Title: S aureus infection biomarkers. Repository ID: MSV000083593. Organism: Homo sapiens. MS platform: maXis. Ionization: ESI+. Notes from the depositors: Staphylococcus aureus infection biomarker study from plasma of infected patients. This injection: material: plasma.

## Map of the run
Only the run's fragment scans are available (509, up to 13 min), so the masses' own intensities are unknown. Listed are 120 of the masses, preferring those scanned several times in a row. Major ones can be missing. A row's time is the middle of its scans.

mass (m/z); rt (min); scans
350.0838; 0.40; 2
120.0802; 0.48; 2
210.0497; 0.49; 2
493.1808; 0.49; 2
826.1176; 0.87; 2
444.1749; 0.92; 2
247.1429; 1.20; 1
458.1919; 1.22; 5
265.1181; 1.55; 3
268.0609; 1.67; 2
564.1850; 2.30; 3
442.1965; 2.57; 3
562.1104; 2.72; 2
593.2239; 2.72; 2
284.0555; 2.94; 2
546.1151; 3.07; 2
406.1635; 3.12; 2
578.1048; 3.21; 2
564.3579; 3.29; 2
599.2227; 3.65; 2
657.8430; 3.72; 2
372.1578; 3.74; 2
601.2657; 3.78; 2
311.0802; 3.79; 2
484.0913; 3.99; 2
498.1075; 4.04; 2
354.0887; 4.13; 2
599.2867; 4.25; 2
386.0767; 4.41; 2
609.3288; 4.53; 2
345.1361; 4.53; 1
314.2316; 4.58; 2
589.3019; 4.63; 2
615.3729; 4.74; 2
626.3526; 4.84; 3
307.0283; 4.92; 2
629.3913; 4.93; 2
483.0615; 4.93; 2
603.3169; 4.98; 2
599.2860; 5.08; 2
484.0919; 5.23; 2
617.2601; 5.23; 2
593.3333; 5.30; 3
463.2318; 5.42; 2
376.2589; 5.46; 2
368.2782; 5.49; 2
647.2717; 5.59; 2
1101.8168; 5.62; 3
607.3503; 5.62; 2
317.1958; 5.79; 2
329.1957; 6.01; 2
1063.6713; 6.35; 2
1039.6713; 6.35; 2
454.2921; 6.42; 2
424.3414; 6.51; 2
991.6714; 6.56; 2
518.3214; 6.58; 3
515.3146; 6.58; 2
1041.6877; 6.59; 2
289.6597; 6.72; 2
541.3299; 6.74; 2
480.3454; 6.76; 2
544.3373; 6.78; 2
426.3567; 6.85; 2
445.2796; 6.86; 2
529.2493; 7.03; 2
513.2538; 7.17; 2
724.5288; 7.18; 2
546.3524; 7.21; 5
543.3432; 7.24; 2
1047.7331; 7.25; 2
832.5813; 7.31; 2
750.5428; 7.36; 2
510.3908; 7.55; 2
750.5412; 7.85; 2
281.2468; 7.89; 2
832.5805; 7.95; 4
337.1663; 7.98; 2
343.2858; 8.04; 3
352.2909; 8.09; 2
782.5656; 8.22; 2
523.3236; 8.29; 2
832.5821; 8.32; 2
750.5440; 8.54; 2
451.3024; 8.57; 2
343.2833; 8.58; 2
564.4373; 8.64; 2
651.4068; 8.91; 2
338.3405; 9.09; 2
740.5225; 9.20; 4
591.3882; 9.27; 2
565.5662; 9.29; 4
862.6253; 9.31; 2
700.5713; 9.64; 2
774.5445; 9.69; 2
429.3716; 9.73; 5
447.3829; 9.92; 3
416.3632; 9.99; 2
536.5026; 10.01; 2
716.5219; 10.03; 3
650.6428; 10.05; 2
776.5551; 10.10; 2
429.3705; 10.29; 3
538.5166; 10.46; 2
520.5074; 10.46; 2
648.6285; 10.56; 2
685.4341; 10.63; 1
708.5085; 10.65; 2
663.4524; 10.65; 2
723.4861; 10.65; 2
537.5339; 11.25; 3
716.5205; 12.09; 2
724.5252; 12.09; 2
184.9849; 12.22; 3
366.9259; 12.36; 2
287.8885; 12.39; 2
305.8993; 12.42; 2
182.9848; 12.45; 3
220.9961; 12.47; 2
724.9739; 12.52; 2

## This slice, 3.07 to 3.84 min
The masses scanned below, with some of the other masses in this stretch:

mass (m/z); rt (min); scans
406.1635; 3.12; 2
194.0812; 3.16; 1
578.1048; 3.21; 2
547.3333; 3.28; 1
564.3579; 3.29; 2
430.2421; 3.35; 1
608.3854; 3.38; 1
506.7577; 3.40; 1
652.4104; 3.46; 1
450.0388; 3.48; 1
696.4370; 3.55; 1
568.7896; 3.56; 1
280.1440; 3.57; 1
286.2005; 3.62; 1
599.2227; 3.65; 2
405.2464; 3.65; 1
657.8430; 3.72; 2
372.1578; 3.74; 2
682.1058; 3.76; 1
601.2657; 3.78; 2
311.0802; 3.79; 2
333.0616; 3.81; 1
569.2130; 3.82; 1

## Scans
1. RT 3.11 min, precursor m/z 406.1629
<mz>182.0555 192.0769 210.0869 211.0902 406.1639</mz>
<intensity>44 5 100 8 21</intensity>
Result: Ion formula probably C19H25ClN5O3+.
Fragment ions:
  406.1639: C19H25ClN5O3+ (precursor)
  210.0869: C9H12N3O3+
  192.0769: C9H10N3O2+
  182.0555: C7H8N3O3+

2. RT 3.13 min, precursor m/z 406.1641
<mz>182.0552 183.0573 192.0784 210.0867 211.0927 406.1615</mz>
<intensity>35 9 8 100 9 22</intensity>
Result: Ion formula probably C19H25ClN5O3+.
Fragment ions:
  406.1615: C19H25ClN5O3+ (precursor)
  210.0867: C9H12N3O3+
  192.0784: C8H15ClNO2+
  182.0552: C7H8N3O3+

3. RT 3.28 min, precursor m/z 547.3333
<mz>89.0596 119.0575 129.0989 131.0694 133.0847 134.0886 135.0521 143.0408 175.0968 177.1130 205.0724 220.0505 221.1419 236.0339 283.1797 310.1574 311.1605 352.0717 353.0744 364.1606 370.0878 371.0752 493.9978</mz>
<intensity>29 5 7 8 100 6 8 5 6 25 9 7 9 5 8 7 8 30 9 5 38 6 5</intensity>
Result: [M+H]+ of C24H50O13; best candidate, uncertain: dodecaethylene glycol, OCCOCCOCCOCCOCCOCCOCCOCCOCCOCCOCCOCCO.
Chance of each structure for C24H50O13 [M+H]+:
  0.70 dodecaethylene glycol, OCCOCCOCCOCCOCCOCCOCCOCCOCCOCCOCCOCCO
  0.30 not listed
Fragment ions:
  175.0968: C8H15O4+
  133.0847: C6H13O3+
  131.0694: C6H11O3+
  89.0596: C4H9O2+

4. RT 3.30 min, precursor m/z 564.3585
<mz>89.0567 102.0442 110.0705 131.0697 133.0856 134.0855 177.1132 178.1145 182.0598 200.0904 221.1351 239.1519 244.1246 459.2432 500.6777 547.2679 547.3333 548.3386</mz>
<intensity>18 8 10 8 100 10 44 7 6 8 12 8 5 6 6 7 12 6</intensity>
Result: Comes out with scan 3, and the two masses fit one molecule, C24H50O13, as [M+H]+ there and [M+NH4]+ here. Likely dodecaethylene glycol, OCCOCCOCCOCCOCCOCCOCCOCCOCCOCCOCCOCCO (C24H50O13, [M+NH4]+). A better scan would help confirm this.
Chance of each structure for C24H50O13 [M+NH4]+:
  0.73 dodecaethylene glycol, OCCOCCOCCOCCOCCOCCOCCOCCOCCOCCOCCOCCO
  0.05 OCCOCCOCCOCCOCCOCCCCOCCOCCOCCOCCOCCOO
  0.04 COC(COCCOCCOCCOCCOCCOCCOCCOCCOCCOCCO)OC
  0.18 not listed
Fragment ions:
  547.3333: C24H51O13+ (NH3 lost)
  200.0904: C9H14NO4+
  182.0598: C12H8NO+
  133.0856: C6H13O3+ (piece *CCOCCOCCO)
  131.0697: C6H11O3+

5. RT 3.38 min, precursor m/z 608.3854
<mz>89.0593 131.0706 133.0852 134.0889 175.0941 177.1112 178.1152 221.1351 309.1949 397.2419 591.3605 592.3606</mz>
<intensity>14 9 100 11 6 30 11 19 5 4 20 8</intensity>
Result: Likely HO-PEG13-OH, OCCOCCOCCOCCOCCOCCOCCOCCOCCOCCOCCOCCOCCO (C26H54O14, [M+NH4]+). A better scan would help confirm this.
Chance of each structure for C26H54O14 [M+NH4]+:
  0.79 HO-PEG13-OH, OCCOCCOCCOCCOCCOCCOCCOCCOCCOCCOCCOCCOCCO
  0.21 not listed
Fragment ions:
  177.1112: C8H17O4+ (piece *CCOCCOCCOCCO)
  133.0852: C6H13O3+ (piece *CCOCCOCCO)
  131.0706: C6H11O3+
  89.0593: C4H9O2+ (piece *CCOCCO)

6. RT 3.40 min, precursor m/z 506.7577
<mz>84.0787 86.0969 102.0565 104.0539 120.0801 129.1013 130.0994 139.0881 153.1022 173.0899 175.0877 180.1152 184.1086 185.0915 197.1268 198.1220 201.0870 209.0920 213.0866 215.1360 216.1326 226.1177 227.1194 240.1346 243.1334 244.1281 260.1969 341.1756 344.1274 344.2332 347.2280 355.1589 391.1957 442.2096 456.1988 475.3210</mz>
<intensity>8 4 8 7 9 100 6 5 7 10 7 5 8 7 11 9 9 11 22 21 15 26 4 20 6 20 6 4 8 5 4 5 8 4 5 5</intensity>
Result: Low-mass fragments fit 153.1022 C8H13N2O+, 120.0801 C8H10N+.

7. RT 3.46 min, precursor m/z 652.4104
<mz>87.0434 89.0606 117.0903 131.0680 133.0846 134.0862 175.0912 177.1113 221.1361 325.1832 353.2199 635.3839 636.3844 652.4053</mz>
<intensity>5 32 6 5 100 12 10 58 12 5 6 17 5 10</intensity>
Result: Likely HO-PEG14-OH, OCCOCCOCCOCCOCCOCCOCCOCCOCCOCCOCCOCCOCCOCCO (C28H58O15, [M+NH4]+). A better scan would help confirm this.
Chance of each structure for C28H58O15 [M+NH4]+:
  0.79 HO-PEG14-OH, OCCOCCOCCOCCOCCOCCOCCOCCOCCOCCOCCOCCOCCOCCO
  0.21 not listed
Fragment ions:
  652.4053: C28H62NO15+ (precursor)
  635.3839: C28H59O15+ (NH3 lost)
  325.1832: C14H29O8+ (piece *OCCOCCOCCOCCOCCOCCOCCO)
  177.1113: C8H17O4+ (piece *CCOCCOCCOCCO)
  133.0846: C6H13O3+ (piece *CCOCCOCCO)
  117.0903: C6H13O2+
  87.0434: C4H7O2+

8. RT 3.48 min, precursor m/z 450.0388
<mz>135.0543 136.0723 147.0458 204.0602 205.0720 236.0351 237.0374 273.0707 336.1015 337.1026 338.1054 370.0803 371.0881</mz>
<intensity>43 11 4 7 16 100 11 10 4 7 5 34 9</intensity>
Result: Tentatively Cc1c(OCC(F)(F)F)ccnc1CSc1nc2ccc(OS(=O)(=O)O)cc2[nH]1 or a related isomer (C16H14F3N3O5S2, [M+H]+). Likely class: Benzimidazoles.
Chance of each structure for C16H14F3N3O5S2 [M+H]+:
  0.39 Cc1c(OCC(F)(F)F)ccnc1CSc1nc2ccc(OS(=O)(=O)O)cc2[nH]1
  0.29 Cc1c(OCC(F)(F)F)ccnc1CSc1nc2c(OS(=O)(=O)O)cccc2[nH]1
  0.32 not listed
Fragment ions:
  370.0803: C16H15F3N3O2S+ (SO3 lost)
  273.0707: C11H14FN2O3S+
  135.0543: C7H7N2O+

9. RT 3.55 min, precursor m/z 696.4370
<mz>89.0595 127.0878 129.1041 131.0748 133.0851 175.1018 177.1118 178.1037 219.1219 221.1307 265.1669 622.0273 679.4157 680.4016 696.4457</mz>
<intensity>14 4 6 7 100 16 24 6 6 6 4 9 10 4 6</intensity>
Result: [M+NH4]+ of C30H62O16; best candidate, uncertain: HO-PEG15-OH, OCCOCCOCCOCCOCCOCCOCCOCCOCCOCCOCCOCCOCCOCCOCCO. Likely class: Organooxygen compounds.
Chance of each structure for C30H62O16 [M+NH4]+:
  0.56 HO-PEG15-OH, OCCOCCOCCOCCOCCOCCOCCOCCOCCOCCOCCOCCOCCOCCOCCO
  0.44 not listed
Fragment ions:
  680.4016: C29H62NO16+ (CH4 lost)
  221.1307: C17H17+
  219.1219: C10H19O5+
  177.1118: C8H17O4+
  133.0851: C6H13O3+
  89.0595: C4H9O2+

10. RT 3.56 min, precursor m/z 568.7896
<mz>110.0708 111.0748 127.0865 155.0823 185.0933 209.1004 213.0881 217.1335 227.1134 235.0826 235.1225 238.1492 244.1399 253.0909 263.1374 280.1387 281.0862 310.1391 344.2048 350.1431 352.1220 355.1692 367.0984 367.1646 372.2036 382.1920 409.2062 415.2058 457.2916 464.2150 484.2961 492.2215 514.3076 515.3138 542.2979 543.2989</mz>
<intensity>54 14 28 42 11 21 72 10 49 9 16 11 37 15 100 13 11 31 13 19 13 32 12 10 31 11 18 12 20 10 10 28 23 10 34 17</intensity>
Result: Low-mass fragments fit 127.0865 C6H11N2O+, 110.0708 C5H8N3+. Often a marker: 110.0708 (histidine immonium); isomers are possible.

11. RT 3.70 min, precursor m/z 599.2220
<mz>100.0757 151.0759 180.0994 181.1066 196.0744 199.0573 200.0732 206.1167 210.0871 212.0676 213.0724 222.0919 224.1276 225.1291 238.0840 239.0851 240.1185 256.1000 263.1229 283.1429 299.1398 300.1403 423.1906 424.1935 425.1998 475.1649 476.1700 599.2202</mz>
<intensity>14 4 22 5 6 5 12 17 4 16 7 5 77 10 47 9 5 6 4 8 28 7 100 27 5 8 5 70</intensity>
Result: Tentatively COc1ccccc1OCCNCC(O)COc1cccc2[nH]c3c(OC4OC(C(=O)O)C(O)C(O)C4O)cccc3c12 or a related isomer (C30H34N2O11, [M+H]+).
Chance of each structure for C30H34N2O11 [M+H]+:
  0.11 COc1ccccc1OCCNCC(O)COc1cccc2[nH]c3c(OC4OC(C(=O)O)C(O)C(O)C4O)cccc3c12
  0.09 COc1ccccc1OCCNCC(O)COc1ccc(OC2OC(C(=O)O)C(O)C(O)C2O)c2[nH]c3ccccc3c12
  0.03 COc1ccccc1OCCNCC(COc1cccc2[nH]c3c(O)cccc3c12)OC1OC(C(=O)O)C(O)C(O)C1O (in silico)
  0.77 not listed
Fragment ions:
  599.2202: C30H35N2O11+ (precursor)
  476.1700: C27H26NO7+
  423.1906: C24H27N2O5+
  283.1429: C17H19N2O2+
  263.1229: C10H19N2O6+
  238.0840: C12H14O5+•
  224.1276: C12H18NO3+
  212.0676: C10H12O5+•
  206.1167: C12H16NO2+
  196.0744: C13H10NO+
  181.1066: C7H17O5+
  100.0757: C5H10NO+

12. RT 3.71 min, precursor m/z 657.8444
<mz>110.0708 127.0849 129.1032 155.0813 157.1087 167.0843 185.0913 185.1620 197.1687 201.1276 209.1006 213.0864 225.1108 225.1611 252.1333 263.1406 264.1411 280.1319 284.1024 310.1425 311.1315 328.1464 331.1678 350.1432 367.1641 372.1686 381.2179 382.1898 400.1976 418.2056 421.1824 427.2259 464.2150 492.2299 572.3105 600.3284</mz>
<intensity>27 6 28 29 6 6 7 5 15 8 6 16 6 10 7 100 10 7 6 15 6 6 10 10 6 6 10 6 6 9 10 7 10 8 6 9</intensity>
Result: Low-mass fragments fit 155.0813 C7H11N2O2+, 110.0708 C5H8N3+. Often a marker: 110.0708 (histidine immonium); isomers are possible.

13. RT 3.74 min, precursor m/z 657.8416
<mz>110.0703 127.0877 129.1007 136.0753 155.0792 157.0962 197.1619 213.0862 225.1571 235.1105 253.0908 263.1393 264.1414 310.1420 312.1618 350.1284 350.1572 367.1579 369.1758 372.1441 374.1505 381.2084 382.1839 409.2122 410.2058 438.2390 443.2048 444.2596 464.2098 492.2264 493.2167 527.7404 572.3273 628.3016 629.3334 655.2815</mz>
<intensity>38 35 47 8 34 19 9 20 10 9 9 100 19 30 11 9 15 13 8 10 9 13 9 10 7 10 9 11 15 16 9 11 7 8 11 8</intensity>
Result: Low-mass fragments fit 136.0753 C8H10NO+, 110.0703 C5H8N3+. Often a marker: 110.0703 (histidine immonium); isomers are possible.

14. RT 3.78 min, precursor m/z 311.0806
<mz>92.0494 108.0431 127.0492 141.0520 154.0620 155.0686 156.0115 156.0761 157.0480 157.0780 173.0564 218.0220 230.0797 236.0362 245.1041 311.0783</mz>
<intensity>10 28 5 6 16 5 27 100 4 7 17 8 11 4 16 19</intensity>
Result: Likely Sulfadimethoxine, COc1cc(NS(=O)(=O)c2ccc(N)cc2)nc(OC)n1 (C12H14N4O4S, [M+H]+). Likely class: Benzene and substituted derivatives.
Chance of each structure for C12H14N4O4S [M+H]+:
  0.77 Sulfadimethoxine, COc1cc(NS(=O)(=O)c2ccc(N)cc2)nc(OC)n1
  0.09 sulphamoprine, COc1cc(OC)nc(NS(=O)(=O)c2ccc(N)cc2)n1
  0.05 Sulfadoxine, COc1ncnc(NS(=O)(=O)c2ccc(N)cc2)c1OC
  0.09 not listed
Fragment ions:
  311.0783: C12H15N4O4S+ (precursor)
  236.0362: C11H10NO3S+ (CH5N3O lost)
  230.0797: C11H10N4O2+•
  218.0220: C6H8N3O4S+ (piece *S(=O)(=O)Nc1cc(OC)nc(OC)n1)
  156.0761: C6H10N3O2+ (piece *Nc1cc(OC)nc(OC)n1)
  156.0115: C6H6NO2S+ (piece *S(=O)(=O)c1ccc(N)cc1)
  154.0620: C8H10O3+•
  127.0492: C5H7N2O2+
  92.0494: C6H6N+ (piece *c1ccc(N)cc1)

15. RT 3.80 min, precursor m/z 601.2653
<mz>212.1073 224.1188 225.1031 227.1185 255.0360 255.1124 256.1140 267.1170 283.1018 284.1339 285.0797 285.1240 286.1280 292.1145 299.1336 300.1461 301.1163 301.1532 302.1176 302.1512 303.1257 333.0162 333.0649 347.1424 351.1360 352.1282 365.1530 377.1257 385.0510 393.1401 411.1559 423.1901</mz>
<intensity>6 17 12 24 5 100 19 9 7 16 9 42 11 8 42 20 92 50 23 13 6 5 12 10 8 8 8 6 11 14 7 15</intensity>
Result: Ion formula probably C33H37N4O7+. A better scan would help confirm this.
Fragment ions:
  423.1901: C24H27N2O5+
  393.1401: C17H21N4O7+
  377.1257: C25H17N2O2+
  365.1530: C26H21O2+
  352.1282: C19H18N3O4+
  351.1360: C25H19O2+
  347.1424: C26H19O+
  301.1532: C17H21N2O3+
  301.1163: C16H17N2O4+
  300.1461: C17H20N2O3+•
  299.1336: C12H19N4O5+
  292.1145: C10H18N3O7+
  285.1240: C19H15N3+•
  283.1018: C11H15N4O5+
  255.1124: C15H15N2O2+
  255.0360: C8H7N4O6+
  224.1188: C16H16O+•
  212.1073: C14H14NO+

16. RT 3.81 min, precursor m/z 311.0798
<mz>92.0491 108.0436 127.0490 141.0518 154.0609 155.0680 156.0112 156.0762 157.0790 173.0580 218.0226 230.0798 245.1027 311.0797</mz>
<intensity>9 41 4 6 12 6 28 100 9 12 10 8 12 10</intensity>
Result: Likely Sulfadimethoxine, COc1cc(NS(=O)(=O)c2ccc(N)cc2)nc(OC)n1 (C12H14N4O4S, [M+H]+). Likely class: Benzene and substituted derivatives.
Chance of each structure for C12H14N4O4S [M+H]+:
  0.79 Sulfadimethoxine, COc1cc(NS(=O)(=O)c2ccc(N)cc2)nc(OC)n1
  0.09 sulphamoprine, COc1cc(OC)nc(NS(=O)(=O)c2ccc(N)cc2)n1
  0.05 Sulfadoxine, COc1ncnc(NS(=O)(=O)c2ccc(N)cc2)c1OC
  0.07 not listed
Fragment ions:
  311.0797: C12H15N4O4S+ (precursor)
  245.1027: C12H13N4O2+ (H2O2S lost)
  218.0226: C6H8N3O4S+ (piece *S(=O)(=O)Nc1cc(OC)nc(OC)n1)
  173.0580: C9H7N3O+•
  156.0762: C6H10N3O2+ (piece *Nc1cc(OC)nc(OC)n1)
  156.0112: C6H6NO2S+ (piece *S(=O)(=O)c1ccc(N)cc1)
  154.0609: C6H8N3O2+ (piece *Nc1cc(OC)nc(OC)n1)
  127.0490: C5H7N2O2+
  108.0436: C6H6NO+
  92.0491: C6H6N+ (piece *c1ccc(N)cc1)

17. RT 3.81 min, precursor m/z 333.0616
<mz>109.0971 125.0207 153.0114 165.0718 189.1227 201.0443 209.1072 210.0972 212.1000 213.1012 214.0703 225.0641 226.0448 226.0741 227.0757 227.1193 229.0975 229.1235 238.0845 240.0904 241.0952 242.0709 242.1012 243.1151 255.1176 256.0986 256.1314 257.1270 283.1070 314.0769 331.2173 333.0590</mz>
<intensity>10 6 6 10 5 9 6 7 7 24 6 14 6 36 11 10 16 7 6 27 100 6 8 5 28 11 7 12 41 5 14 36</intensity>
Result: Elutes with scan 14, and the two masses fit one molecule, C12H14N4O4S, as [M+H]+ there and [M+Na]+ here. That would make the ion C12H14N4NaO4S+.

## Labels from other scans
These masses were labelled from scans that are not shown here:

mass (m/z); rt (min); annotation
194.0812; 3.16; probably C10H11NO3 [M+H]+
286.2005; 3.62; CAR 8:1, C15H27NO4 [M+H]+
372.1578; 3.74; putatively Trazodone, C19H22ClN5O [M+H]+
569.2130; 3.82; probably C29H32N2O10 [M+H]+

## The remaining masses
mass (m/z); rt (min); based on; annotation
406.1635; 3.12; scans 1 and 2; tentatively C19H25ClN5O3+
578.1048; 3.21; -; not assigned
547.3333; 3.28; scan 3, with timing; probably [M+H]+ of the molecule that gives 564.3579 (likely dodecaethylene glycol), usually a lab contaminant
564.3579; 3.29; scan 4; likely dodecaethylene glycol, C24H50O13 [M+NH4]+, usually a lab contaminant
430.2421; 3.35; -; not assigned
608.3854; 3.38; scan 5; likely HO-PEG13-OH, C26H54O14 [M+NH4]+, usually a lab contaminant
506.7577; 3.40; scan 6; not assigned
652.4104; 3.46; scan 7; likely HO-PEG14-OH, C28H58O15 [M+NH4]+, usually a lab contaminant
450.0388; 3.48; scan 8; tentatively Cc1c(OCC(F)(F)F)ccnc1CSc1nc2ccc(OS(=O)(=O)O)cc2[nH]1 or an isomer, C16H14F3N3O5S2 [M+H]+
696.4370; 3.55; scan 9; tentatively HO-PEG15-OH, C30H62O16 [M+NH4]+, usually a lab contaminant
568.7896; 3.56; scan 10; not assigned
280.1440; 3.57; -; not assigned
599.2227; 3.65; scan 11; tentatively COc1ccccc1OCCNCC(O)COc1cccc2[nH]c3c(OC4OC(C(=O)O)C(O)C(O)C4O)cccc3c12 or an isomer, C30H34N2O11 [M+H]+
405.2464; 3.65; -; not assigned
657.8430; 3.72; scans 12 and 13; not assigned
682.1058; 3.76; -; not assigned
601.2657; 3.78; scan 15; tentatively C33H37N4O7+
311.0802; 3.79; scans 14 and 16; likely Sulfadimethoxine, C12H14N4O4S [M+H]+, often an added standard
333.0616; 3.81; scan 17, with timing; probably [M+Na]+ of the molecule that gives 311.0802 (likely Sulfadimethoxine), often an added standard

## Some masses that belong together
- At 3.29 min, 2 masses probably come from one molecule, likely dodecaethylene glycol (C24H50O13), usually a lab contaminant: 564.3579 [M+NH4]+ and 547.3333 [M+H]+.
- At 3.79 min, 2 masses probably come from one molecule, likely Sulfadimethoxine (C12H14N4O4S), often an added standard: 311.0802 [M+H]+ and 333.0616 [M+Na]+.